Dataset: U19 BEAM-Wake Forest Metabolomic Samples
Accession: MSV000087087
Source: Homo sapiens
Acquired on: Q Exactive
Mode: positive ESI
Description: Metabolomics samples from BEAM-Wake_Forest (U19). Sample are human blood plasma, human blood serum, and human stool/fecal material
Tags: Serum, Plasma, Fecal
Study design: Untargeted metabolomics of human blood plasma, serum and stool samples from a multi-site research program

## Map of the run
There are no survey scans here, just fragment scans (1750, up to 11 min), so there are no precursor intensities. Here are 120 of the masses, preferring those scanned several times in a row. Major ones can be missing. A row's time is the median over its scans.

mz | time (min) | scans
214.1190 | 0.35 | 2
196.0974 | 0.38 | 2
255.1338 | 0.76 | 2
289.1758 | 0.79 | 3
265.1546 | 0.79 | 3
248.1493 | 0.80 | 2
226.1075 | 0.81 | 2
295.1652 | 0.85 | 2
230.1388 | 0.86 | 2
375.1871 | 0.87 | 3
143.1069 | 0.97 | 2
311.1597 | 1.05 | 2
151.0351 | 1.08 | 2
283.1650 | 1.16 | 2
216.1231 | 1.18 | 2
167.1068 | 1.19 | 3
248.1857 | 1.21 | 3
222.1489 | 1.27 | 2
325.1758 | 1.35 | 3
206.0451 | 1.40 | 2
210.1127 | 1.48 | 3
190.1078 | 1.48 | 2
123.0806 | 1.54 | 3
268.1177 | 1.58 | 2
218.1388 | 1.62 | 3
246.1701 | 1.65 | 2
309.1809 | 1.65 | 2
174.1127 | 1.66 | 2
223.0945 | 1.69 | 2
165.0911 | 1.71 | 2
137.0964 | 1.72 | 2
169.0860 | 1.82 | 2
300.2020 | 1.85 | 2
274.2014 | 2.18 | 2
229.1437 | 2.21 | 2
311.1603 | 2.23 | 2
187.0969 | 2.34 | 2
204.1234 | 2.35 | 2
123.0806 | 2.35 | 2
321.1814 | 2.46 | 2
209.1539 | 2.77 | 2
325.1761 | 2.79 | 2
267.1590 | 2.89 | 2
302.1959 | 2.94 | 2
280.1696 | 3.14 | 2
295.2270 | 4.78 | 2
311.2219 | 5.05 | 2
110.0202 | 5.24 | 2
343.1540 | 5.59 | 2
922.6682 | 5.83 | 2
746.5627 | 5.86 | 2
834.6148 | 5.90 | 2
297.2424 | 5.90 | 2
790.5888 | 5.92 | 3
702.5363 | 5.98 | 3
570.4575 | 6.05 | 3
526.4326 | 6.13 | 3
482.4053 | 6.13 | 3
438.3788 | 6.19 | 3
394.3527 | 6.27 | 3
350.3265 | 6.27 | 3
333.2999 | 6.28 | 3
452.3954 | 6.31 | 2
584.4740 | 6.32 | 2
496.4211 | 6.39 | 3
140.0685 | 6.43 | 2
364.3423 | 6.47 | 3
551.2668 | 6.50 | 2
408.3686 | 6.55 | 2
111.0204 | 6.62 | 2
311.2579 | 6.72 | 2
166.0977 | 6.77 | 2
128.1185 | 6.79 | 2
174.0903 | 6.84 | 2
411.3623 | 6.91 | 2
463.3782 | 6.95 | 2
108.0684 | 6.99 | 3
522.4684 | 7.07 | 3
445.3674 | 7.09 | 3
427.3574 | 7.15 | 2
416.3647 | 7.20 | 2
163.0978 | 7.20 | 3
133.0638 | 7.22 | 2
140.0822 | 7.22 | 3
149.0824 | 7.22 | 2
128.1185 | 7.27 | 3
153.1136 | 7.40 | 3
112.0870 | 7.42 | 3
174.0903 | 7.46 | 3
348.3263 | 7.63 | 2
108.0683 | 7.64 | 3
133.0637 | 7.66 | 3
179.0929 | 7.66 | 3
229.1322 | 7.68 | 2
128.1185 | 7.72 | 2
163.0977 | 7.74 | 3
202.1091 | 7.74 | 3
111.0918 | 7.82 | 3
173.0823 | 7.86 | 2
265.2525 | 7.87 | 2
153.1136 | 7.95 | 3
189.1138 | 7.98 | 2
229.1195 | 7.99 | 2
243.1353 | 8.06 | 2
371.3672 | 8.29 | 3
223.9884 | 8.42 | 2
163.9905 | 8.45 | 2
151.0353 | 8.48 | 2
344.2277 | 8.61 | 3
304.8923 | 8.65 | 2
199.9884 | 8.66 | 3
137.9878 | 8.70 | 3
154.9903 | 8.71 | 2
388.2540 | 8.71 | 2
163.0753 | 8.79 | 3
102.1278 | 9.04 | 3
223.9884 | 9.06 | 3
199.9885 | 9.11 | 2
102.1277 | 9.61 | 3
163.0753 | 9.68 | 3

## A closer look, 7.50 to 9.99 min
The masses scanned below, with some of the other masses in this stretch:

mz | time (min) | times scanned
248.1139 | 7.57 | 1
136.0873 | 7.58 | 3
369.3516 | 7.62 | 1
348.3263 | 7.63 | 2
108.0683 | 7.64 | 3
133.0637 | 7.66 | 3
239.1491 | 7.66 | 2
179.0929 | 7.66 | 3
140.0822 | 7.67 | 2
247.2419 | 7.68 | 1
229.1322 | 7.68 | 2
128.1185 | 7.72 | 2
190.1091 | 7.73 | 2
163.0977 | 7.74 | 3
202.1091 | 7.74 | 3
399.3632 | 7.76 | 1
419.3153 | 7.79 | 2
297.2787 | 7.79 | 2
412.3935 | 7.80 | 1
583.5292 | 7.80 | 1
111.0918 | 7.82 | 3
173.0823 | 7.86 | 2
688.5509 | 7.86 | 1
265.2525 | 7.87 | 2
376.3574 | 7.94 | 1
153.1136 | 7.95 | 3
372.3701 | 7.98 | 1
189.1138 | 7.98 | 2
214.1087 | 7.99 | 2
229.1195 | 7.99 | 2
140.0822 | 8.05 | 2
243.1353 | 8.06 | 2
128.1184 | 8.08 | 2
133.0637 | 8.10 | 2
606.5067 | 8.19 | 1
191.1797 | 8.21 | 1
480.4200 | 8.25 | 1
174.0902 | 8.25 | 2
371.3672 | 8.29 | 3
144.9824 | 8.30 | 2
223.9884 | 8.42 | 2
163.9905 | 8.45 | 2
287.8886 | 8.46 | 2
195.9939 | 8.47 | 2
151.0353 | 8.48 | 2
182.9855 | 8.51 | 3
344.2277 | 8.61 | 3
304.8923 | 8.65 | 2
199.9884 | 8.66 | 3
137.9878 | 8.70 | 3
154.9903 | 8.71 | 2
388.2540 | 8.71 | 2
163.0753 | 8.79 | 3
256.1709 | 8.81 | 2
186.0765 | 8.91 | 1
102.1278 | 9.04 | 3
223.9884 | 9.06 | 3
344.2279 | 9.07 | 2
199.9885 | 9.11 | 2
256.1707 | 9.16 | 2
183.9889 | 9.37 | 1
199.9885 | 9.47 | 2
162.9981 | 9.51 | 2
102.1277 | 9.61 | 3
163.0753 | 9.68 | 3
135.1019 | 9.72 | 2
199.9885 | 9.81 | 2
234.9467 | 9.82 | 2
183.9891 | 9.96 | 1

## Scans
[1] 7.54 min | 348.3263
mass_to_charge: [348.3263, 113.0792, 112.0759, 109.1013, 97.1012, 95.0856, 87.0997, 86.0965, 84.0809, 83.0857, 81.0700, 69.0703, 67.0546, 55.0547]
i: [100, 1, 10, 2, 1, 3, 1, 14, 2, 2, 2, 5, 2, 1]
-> The ion is C23H42NO+.
Assigned peaks:
  55.0547: C4H7+
  67.0546: C5H7+
  69.0703: C5H9+
  81.0700: C6H9+
  83.0857: C6H11+
  84.0809: C5H10N+
  86.0965: C5H12N+
  95.0856: C7H11+
  97.1012: C7H13+
  109.1013: C8H13+
  112.0759: C6H10NO+
  348.3263: precursor

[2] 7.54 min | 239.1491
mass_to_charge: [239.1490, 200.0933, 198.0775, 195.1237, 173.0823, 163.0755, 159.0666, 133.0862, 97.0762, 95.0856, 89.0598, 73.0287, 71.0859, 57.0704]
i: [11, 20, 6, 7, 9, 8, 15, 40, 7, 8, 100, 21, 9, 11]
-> Likely formula C10H22O6 ([M+H]+, ion C10H23O6+).
Chance of each structure for C10H22O6 [M+H]+:
  pentaethylene glycol, OCCOCCOCCOCCOCCO 0.32
  other 0.68
Assigned peaks:
  57.0704: C4H9+
  71.0859: C5H11+
  73.0287: C3H5O2+
  89.0598: C4H9O2+
  95.0856: C7H11+
  133.0862: C6H13O3+
  195.1237: C8H19O5+ (loss of C2H4O)
  239.1490: precursor

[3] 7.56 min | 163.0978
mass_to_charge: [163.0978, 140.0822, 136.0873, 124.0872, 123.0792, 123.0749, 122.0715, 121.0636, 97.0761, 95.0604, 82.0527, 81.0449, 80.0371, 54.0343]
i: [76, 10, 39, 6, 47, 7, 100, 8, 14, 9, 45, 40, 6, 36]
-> The ion is C8H11N4+.
Assigned peaks:
  54.0343: C3H4N+
  81.0449: C4H5N2+ (loss of C4H6N2)
  95.0604: C5H7N2+ (loss of C3H4N2)
  97.0761: C5H9N2+ (loss of C3H2N2)
  122.0715: C6H8N3+ (loss of C2H3N)
  123.0792: C6H9N3+•
  124.0872: C6H10N3+ (loss of C2HN)
  136.0873: C7H10N3+ (loss of HCN)
  163.0978: precursor

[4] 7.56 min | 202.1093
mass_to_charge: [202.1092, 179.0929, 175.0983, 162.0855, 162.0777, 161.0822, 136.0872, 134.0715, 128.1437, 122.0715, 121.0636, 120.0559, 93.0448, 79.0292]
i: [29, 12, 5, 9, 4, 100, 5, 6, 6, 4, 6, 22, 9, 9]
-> The ion is C10H12N5+.
Assigned peaks:
  79.0292: C4H3N2+
  93.0448: C5H5N2+
  120.0559: C6H6N3+ (loss of C4H6N2)
  134.0715: C7H8N3+ (loss of C3H4N2)
  136.0872: C7H10N3+ (loss of C3H2N2)
  161.0822: C8H9N4+ (loss of C2H3N)
  175.0983: C9H11N4+ (loss of HCN)
  202.1092: precursor

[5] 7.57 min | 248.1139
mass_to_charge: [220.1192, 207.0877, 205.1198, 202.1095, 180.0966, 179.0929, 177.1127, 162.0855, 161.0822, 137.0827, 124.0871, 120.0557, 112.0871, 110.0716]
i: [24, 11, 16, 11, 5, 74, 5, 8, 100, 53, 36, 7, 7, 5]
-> Tentative composition C11H14N5O2+.
Assigned peaks:
  110.0716: C5H8N3+
  112.0871: C5H10N3+
  120.0557: C6H6N3+
  124.0871: C6H10N3+
  137.0827: C6H9N4+
  161.0822: C8H9N4+ (loss of C3H5NO2)
  179.0929: C8H11N4O+ (loss of C3H3NO)
  202.1095: C10H12N5+ (loss of CH2O2)
  207.0877: C9H11N4O2+ (loss of C2H3N)
  220.1192: C10H14N5O+ (loss of CO)

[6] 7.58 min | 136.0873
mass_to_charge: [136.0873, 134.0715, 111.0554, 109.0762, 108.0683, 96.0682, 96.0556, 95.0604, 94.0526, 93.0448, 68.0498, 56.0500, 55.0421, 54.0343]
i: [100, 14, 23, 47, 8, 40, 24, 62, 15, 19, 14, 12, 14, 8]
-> The ion is C7H10N3+.
Assigned peaks:
  54.0343: C3H4N+ (loss of C4H6N2)
  56.0500: C3H6N+ (loss of C4H4N2)
  68.0498: C4H6N+ (loss of C3H4N2)
  93.0448: C5H5N2+ (loss of C2H5N)
  94.0526: C5H6N2+•
  95.0604: C5H7N2+ (loss of C2H3N)
  96.0556: C4H6N3+ (loss of C3H4)
  108.0683: C6H8N2+•
  109.0762: C6H9N2+ (loss of HCN)
  136.0873: precursor

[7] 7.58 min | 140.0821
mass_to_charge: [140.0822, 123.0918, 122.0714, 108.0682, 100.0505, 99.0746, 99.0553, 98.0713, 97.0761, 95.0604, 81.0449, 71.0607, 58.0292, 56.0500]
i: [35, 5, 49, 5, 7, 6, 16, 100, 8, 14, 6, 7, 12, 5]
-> Likely formula C6H9N3O ([M+H]+, ion C6H10N3O+).
Assigned peaks:
  56.0500: C3H6N+ (loss of C3H4N2O)
  58.0292: C2H4NO+ (loss of C4H6N2)
  71.0607: C3H7N2+ (loss of C3H3NO)
  81.0449: C4H5N2+ (loss of C2H5NO)
  95.0604: C5H7N2+ (loss of CH3NO)
  97.0761: C5H9N2+ (loss of HNCO)
  98.0713: C4H8N3+ (loss of C2H2O)
  99.0553: C4H7N2O+ (loss of C2H3N)
  100.0505: C3H6N3O+ (loss of C3H4)
  122.0714: C6H8N3+ (loss of H2O)
  140.0822: precursor

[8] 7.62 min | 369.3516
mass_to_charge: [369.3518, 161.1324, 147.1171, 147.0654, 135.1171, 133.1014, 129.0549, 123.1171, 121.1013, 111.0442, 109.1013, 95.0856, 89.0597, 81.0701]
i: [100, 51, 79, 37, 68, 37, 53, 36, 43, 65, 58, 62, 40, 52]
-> The ion is C27H45+.
Assigned peaks:
  81.0701: C6H9+
  95.0856: C7H11+
  109.1013: C8H13+
  121.1013: C9H13+
  123.1171: C9H15+
  133.1014: C10H13+
  135.1171: C10H15+
  147.1171: C11H15+
  161.1324: C12H17+
  369.3518: precursor

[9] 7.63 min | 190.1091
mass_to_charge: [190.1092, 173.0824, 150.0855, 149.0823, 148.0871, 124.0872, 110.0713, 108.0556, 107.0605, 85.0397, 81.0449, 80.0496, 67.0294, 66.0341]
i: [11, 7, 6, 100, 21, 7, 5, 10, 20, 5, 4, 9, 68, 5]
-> The ion is C9H12N5+.
Assigned peaks:
  66.0341: C4H4N+
  67.0294: C3H3N2+
  80.0496: C5H6N+
  81.0449: C4H5N2+
  107.0605: C6H7N2+ (loss of C3H5N3)
  108.0556: C5H6N3+ (loss of C4H6N2)
  110.0713: C5H8N3+ (loss of C4H4N2)
  124.0872: C6H10N3+ (loss of C3H2N2)
  148.0871: C8H10N3+ (loss of CH2N2)
  149.0823: C7H9N4+ (loss of C2H3N)
  173.0824: C9H9N4+ (loss of NH3)
  190.1092: precursor

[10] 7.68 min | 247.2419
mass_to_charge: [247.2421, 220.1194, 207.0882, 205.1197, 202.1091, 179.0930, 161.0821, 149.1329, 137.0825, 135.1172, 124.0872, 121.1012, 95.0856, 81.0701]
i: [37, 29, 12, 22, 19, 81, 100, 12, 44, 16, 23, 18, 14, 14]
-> The ion is C18H31+. Some main peaks are unassigned, so the spectrum may be mixed.

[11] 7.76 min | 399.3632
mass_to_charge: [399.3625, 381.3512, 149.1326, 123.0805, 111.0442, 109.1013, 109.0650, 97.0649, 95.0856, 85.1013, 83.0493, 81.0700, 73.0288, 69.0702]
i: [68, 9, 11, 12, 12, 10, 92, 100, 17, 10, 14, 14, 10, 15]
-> [M+H]+ of C28H46O; best candidate, uncertain: campest-4-en-3-one, CC(C)C(C)CCC(C)C1CCC2C3CCC4=CC(=O)CCC4(C)C3CCC12C.
Chance of each structure for C28H46O [M+H]+:
  campest-4-en-3-one, CC(C)C(C)CCC(C)C1CCC2C3CCC4=CC(=O)CCC4(C)C3CCC12C 0.66
  CCC(C)CCCC(C)C1CCC2C3CCC4=CC(=O)CCC4(C)C3CCC12C 0.03
  other 0.31
Assigned peaks:
  69.0702: C5H9+
  81.0700: C6H9+
  83.0493: C5H7O+
  85.1013: C6H13+
  95.0856: C7H11+
  97.0649: C6H9O+
  109.0650: C7H9O+
  109.1013: C8H13+
  123.0805: C8H11O+
  149.1326: C11H17+
  381.3512: C28H45+ (loss of H2O)
  399.3625: precursor

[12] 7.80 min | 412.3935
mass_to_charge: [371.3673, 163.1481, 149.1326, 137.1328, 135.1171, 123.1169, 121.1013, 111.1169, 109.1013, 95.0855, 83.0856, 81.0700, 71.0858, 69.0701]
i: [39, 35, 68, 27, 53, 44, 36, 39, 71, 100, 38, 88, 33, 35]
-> Tentative composition C29H50N+. This scan alone may not settle the call.
Assigned peaks:
  69.0701: C5H9+
  71.0858: C5H11+
  81.0700: C6H9+
  83.0856: C6H11+
  95.0855: C7H11+
  109.1013: C8H13+
  111.1169: C8H15+
  121.1013: C9H13+
  123.1169: C9H15+
  135.1171: C10H15+
  137.1328: C10H17+
  149.1326: C11H17+
  163.1481: C12H19+
  371.3673: C27H47+ (loss of C2H3N)

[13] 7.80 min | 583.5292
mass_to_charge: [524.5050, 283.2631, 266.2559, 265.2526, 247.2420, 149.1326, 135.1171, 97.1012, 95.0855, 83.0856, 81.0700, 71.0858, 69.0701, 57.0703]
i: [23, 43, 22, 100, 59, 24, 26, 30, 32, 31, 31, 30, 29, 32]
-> Likely formula C36H70O5 ([M+H]+, ion C36H71O5+). This scan alone may not settle the call.
Chance of each structure for C36H70O5 [M+H]+:
  12-(12-hydroxyoctadecanoyloxy)octadecanoic acid, CCCCCCC(O)CCCCCCCCCCC(=O)OC(CCCCCC)CCCCCCCCCCC(=O)O 0.13
  12-(7-hydroxyoctadecanoyloxy)octadecanoic acid, CCCCCCCCCCCC(O)CCCCCC(=O)OC(CCCCCC)CCCCCCCCCCC(=O)O 0.04
  8-hydroxyoctadecanoyl 8-hydroxyoctadecanoate, CCCCCCCCCCC(O)CCCCCCC(=O)OC(=O)CCCCCCC(O)CCCCCCCCCC 0.03
  other 0.80
Assigned peaks:
  57.0703: C4H9+
  69.0701: C5H9+
  71.0858: C5H11+
  81.0700: C6H9+
  83.0856: C6H11+
  95.0855: C7H11+
  97.1012: C7H13+
  135.1171: C10H15+
  149.1326: C11H17+
  247.2420: C18H31+
  265.2526: C18H33O+
  283.2631: C18H35O2+

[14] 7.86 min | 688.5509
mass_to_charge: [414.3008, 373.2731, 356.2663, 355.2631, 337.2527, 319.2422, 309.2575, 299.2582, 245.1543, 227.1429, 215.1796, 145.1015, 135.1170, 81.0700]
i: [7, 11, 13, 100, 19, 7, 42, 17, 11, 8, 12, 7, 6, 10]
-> Likely formula C42H70O6 ([M+NH4]+, ion C42H74NO6+). Class: Steroids and steroid derivatives. This scan alone may not settle the call.
Chance of each structure for C42H70O6 [M+NH4]+:
  cholic acid-C18:2, CCCCCC=CCC=CCCCCCCCC(=O)OC1CCC2(C)C(C1)CC(O)C1C2CC(O)C2(C)C(C(C)CCC(=O)O)CCC12 0.22
  other 0.78
Assigned peaks:
  81.0700: C6H9+
  135.1170: C10H15+
  145.1015: C11H13+
  215.1796: C16H23+
  227.1429: C16H19O+
  245.1543: C16H21O2+
  299.2582: C18H35O3+
  309.2575: C23H33+
  319.2422: C24H31+
  337.2527: C24H33O+
  355.2631: C24H35O2+
  414.3008: C26H40NO3+

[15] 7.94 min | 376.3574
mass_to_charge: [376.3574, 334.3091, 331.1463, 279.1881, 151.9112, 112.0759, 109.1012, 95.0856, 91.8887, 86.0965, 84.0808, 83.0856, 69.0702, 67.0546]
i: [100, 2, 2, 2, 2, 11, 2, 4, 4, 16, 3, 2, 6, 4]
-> A weak lead: FA 20:2 amide of piperidine, C25H45NO, [M+H]+.
Assigned peaks:
  67.0546: C5H7+
  69.0702: C5H9+
  83.0856: C6H11+
  84.0808: C5H10N+
  86.0965: C5H12N+
  95.0856: C7H11+
  109.1012: C8H13+
  112.0759: C6H10NO+
  376.3574: precursor

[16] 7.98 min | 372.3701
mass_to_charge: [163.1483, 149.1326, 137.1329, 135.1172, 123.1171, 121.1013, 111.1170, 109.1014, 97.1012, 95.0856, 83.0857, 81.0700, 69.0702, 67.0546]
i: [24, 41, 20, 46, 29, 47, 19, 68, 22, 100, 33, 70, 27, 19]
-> By mass alone: 163.1483 C12H19+, 149.1326 C11H17+, 137.1329 C10H17+, 135.1172 C10H15+, 123.1171 C9H15+, 121.1013 C9H13+, 111.1170 C8H15+, 109.1014 C8H13+, 97.1012 C7H13+, 95.0856 C7H11+, 83.0857 C6H11+, 81.0700 C6H9+, 69.0702 C5H9+, 67.0546 C5H7+. No formula scored well. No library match.

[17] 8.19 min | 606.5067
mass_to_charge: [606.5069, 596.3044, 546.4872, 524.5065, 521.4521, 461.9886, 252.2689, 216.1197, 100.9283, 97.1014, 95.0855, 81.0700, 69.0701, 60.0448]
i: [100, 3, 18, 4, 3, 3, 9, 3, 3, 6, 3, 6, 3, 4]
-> Tentative composition C35H69NNaO5+. Another ion of the same compound would help confirm this.
Assigned peaks:
  60.0448: C2H6NO+
  69.0701: C5H9+
  81.0700: C6H9+
  95.0855: C7H11+
  97.1014: C7H13+
  252.2689: C17H34N+
  546.4872: C33H65NNaO3+ (loss of C2H4O2)
  606.5069: precursor

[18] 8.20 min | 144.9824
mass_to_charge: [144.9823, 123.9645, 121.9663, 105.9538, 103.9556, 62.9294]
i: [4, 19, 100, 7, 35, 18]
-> Likely inorganic or metal-containing ion.

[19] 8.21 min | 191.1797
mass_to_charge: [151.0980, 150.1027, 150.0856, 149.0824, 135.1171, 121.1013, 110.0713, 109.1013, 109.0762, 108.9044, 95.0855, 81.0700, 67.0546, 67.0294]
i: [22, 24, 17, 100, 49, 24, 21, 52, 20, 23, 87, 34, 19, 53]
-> The ion is C14H23+. Some main peaks are unassigned, so the spectrum may be mixed.

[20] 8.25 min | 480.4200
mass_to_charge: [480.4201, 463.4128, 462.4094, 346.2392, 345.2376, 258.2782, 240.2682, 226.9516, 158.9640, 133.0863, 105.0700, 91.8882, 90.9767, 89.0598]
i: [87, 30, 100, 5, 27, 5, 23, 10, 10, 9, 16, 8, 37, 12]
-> Mass differences fit H2O to 462.4094. By mass alone: 133.0863 C6H13O3+, 105.0700 C8H9+, 89.0598 C4H9O2+. No formula scored well. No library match.

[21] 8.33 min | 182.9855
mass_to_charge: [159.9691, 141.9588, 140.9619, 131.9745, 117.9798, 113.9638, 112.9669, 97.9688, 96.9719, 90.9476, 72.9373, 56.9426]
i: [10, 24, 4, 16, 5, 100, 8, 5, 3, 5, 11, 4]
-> Likely inorganic or metal-containing ion.

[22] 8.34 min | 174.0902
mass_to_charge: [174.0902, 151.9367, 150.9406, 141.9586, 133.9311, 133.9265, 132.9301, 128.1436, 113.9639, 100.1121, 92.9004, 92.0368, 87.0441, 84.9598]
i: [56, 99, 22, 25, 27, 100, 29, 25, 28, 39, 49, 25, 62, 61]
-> By mass alone: 100.1121 C6H14N+. No formula scored well. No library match.

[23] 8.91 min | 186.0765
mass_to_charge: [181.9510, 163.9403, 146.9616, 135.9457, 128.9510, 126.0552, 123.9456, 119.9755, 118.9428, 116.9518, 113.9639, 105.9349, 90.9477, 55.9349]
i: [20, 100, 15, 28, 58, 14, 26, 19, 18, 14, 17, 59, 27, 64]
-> Likely inorganic or metal-containing ion.

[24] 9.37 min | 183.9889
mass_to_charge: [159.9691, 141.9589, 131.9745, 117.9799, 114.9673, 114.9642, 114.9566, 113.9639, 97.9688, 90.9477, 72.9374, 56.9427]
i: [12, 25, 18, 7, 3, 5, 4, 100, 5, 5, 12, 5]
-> Likely inorganic or metal-containing ion.

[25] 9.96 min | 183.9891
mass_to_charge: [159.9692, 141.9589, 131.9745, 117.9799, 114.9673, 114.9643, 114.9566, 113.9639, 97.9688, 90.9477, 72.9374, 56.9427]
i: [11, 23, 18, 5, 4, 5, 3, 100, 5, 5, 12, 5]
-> Likely inorganic or metal-containing ion.

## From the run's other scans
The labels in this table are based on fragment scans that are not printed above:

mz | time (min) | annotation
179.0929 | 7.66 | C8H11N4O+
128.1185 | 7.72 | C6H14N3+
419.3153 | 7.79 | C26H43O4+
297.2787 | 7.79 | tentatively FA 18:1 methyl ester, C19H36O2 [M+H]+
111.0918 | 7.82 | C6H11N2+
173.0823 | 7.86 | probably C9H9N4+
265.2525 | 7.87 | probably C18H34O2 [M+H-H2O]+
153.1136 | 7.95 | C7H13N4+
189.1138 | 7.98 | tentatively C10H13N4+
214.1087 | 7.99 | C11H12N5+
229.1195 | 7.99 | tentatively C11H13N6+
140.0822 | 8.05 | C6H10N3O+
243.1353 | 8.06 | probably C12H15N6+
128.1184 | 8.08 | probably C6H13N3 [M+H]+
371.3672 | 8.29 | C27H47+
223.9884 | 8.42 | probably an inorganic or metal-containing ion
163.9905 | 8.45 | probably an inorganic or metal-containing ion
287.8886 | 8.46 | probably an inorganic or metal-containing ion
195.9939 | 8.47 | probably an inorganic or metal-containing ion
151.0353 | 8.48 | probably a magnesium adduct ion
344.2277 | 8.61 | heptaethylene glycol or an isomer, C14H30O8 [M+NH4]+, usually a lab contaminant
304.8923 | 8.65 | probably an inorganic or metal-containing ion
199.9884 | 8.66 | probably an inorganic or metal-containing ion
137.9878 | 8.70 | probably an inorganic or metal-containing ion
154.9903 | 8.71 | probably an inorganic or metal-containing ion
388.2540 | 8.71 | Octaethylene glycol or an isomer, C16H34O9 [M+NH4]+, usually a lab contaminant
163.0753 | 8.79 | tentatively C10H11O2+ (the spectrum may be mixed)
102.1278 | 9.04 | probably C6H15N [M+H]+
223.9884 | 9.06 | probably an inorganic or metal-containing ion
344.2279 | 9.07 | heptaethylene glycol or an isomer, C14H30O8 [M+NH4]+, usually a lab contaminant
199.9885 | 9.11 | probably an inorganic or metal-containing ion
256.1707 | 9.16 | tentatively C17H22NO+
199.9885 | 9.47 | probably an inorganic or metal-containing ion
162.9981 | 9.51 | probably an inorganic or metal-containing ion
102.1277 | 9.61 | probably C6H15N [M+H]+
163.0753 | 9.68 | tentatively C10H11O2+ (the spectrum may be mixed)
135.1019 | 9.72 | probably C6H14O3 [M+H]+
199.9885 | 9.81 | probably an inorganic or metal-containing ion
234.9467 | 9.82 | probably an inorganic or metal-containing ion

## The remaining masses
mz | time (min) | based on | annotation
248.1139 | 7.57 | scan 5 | tentatively C11H14N5O2+
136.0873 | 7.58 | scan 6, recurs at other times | C7H10N3+ (perhaps background, or a peak's tail)
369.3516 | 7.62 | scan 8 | C27H45+
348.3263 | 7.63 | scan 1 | C23H42NO+
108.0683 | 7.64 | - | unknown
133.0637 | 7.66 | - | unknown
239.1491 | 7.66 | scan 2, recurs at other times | probably C10H22O6 [M+H]+ (perhaps background, or a peak's tail)
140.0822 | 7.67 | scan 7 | probably C6H9N3O [M+H]+
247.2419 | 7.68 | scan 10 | probably C18H31+ (the spectrum may be mixed)
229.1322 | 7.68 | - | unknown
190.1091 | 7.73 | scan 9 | C9H12N5+
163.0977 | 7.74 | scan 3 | C8H11N4+
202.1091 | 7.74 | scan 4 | C10H12N5+
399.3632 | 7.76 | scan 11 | tentatively campest-4-en-3-one, C28H46O [M+H]+
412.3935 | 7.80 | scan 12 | tentatively C29H50N+
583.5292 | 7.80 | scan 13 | probably C36H70O5 [M+H]+
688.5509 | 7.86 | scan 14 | probably C42H70O6 [M+NH4]+
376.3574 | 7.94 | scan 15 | tentatively FA 20:2 amide of piperidine, C25H45NO [M+H]+
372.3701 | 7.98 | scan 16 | unknown
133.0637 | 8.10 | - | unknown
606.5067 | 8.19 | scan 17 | tentatively C35H69NNaO5+
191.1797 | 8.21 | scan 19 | probably C14H23+ (the spectrum may be mixed)
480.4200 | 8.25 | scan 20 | unknown
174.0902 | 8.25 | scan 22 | unknown
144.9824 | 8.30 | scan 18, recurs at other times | probably an inorganic or metal-containing ion (perhaps background, or a peak's tail)
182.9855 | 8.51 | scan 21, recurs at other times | probably an inorganic or metal-containing ion (perhaps background, or a peak's tail)
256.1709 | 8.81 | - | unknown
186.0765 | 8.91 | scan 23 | probably an inorganic or metal-containing ion
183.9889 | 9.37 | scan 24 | probably an inorganic or metal-containing ion
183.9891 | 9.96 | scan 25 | probably an inorganic or metal-containing ion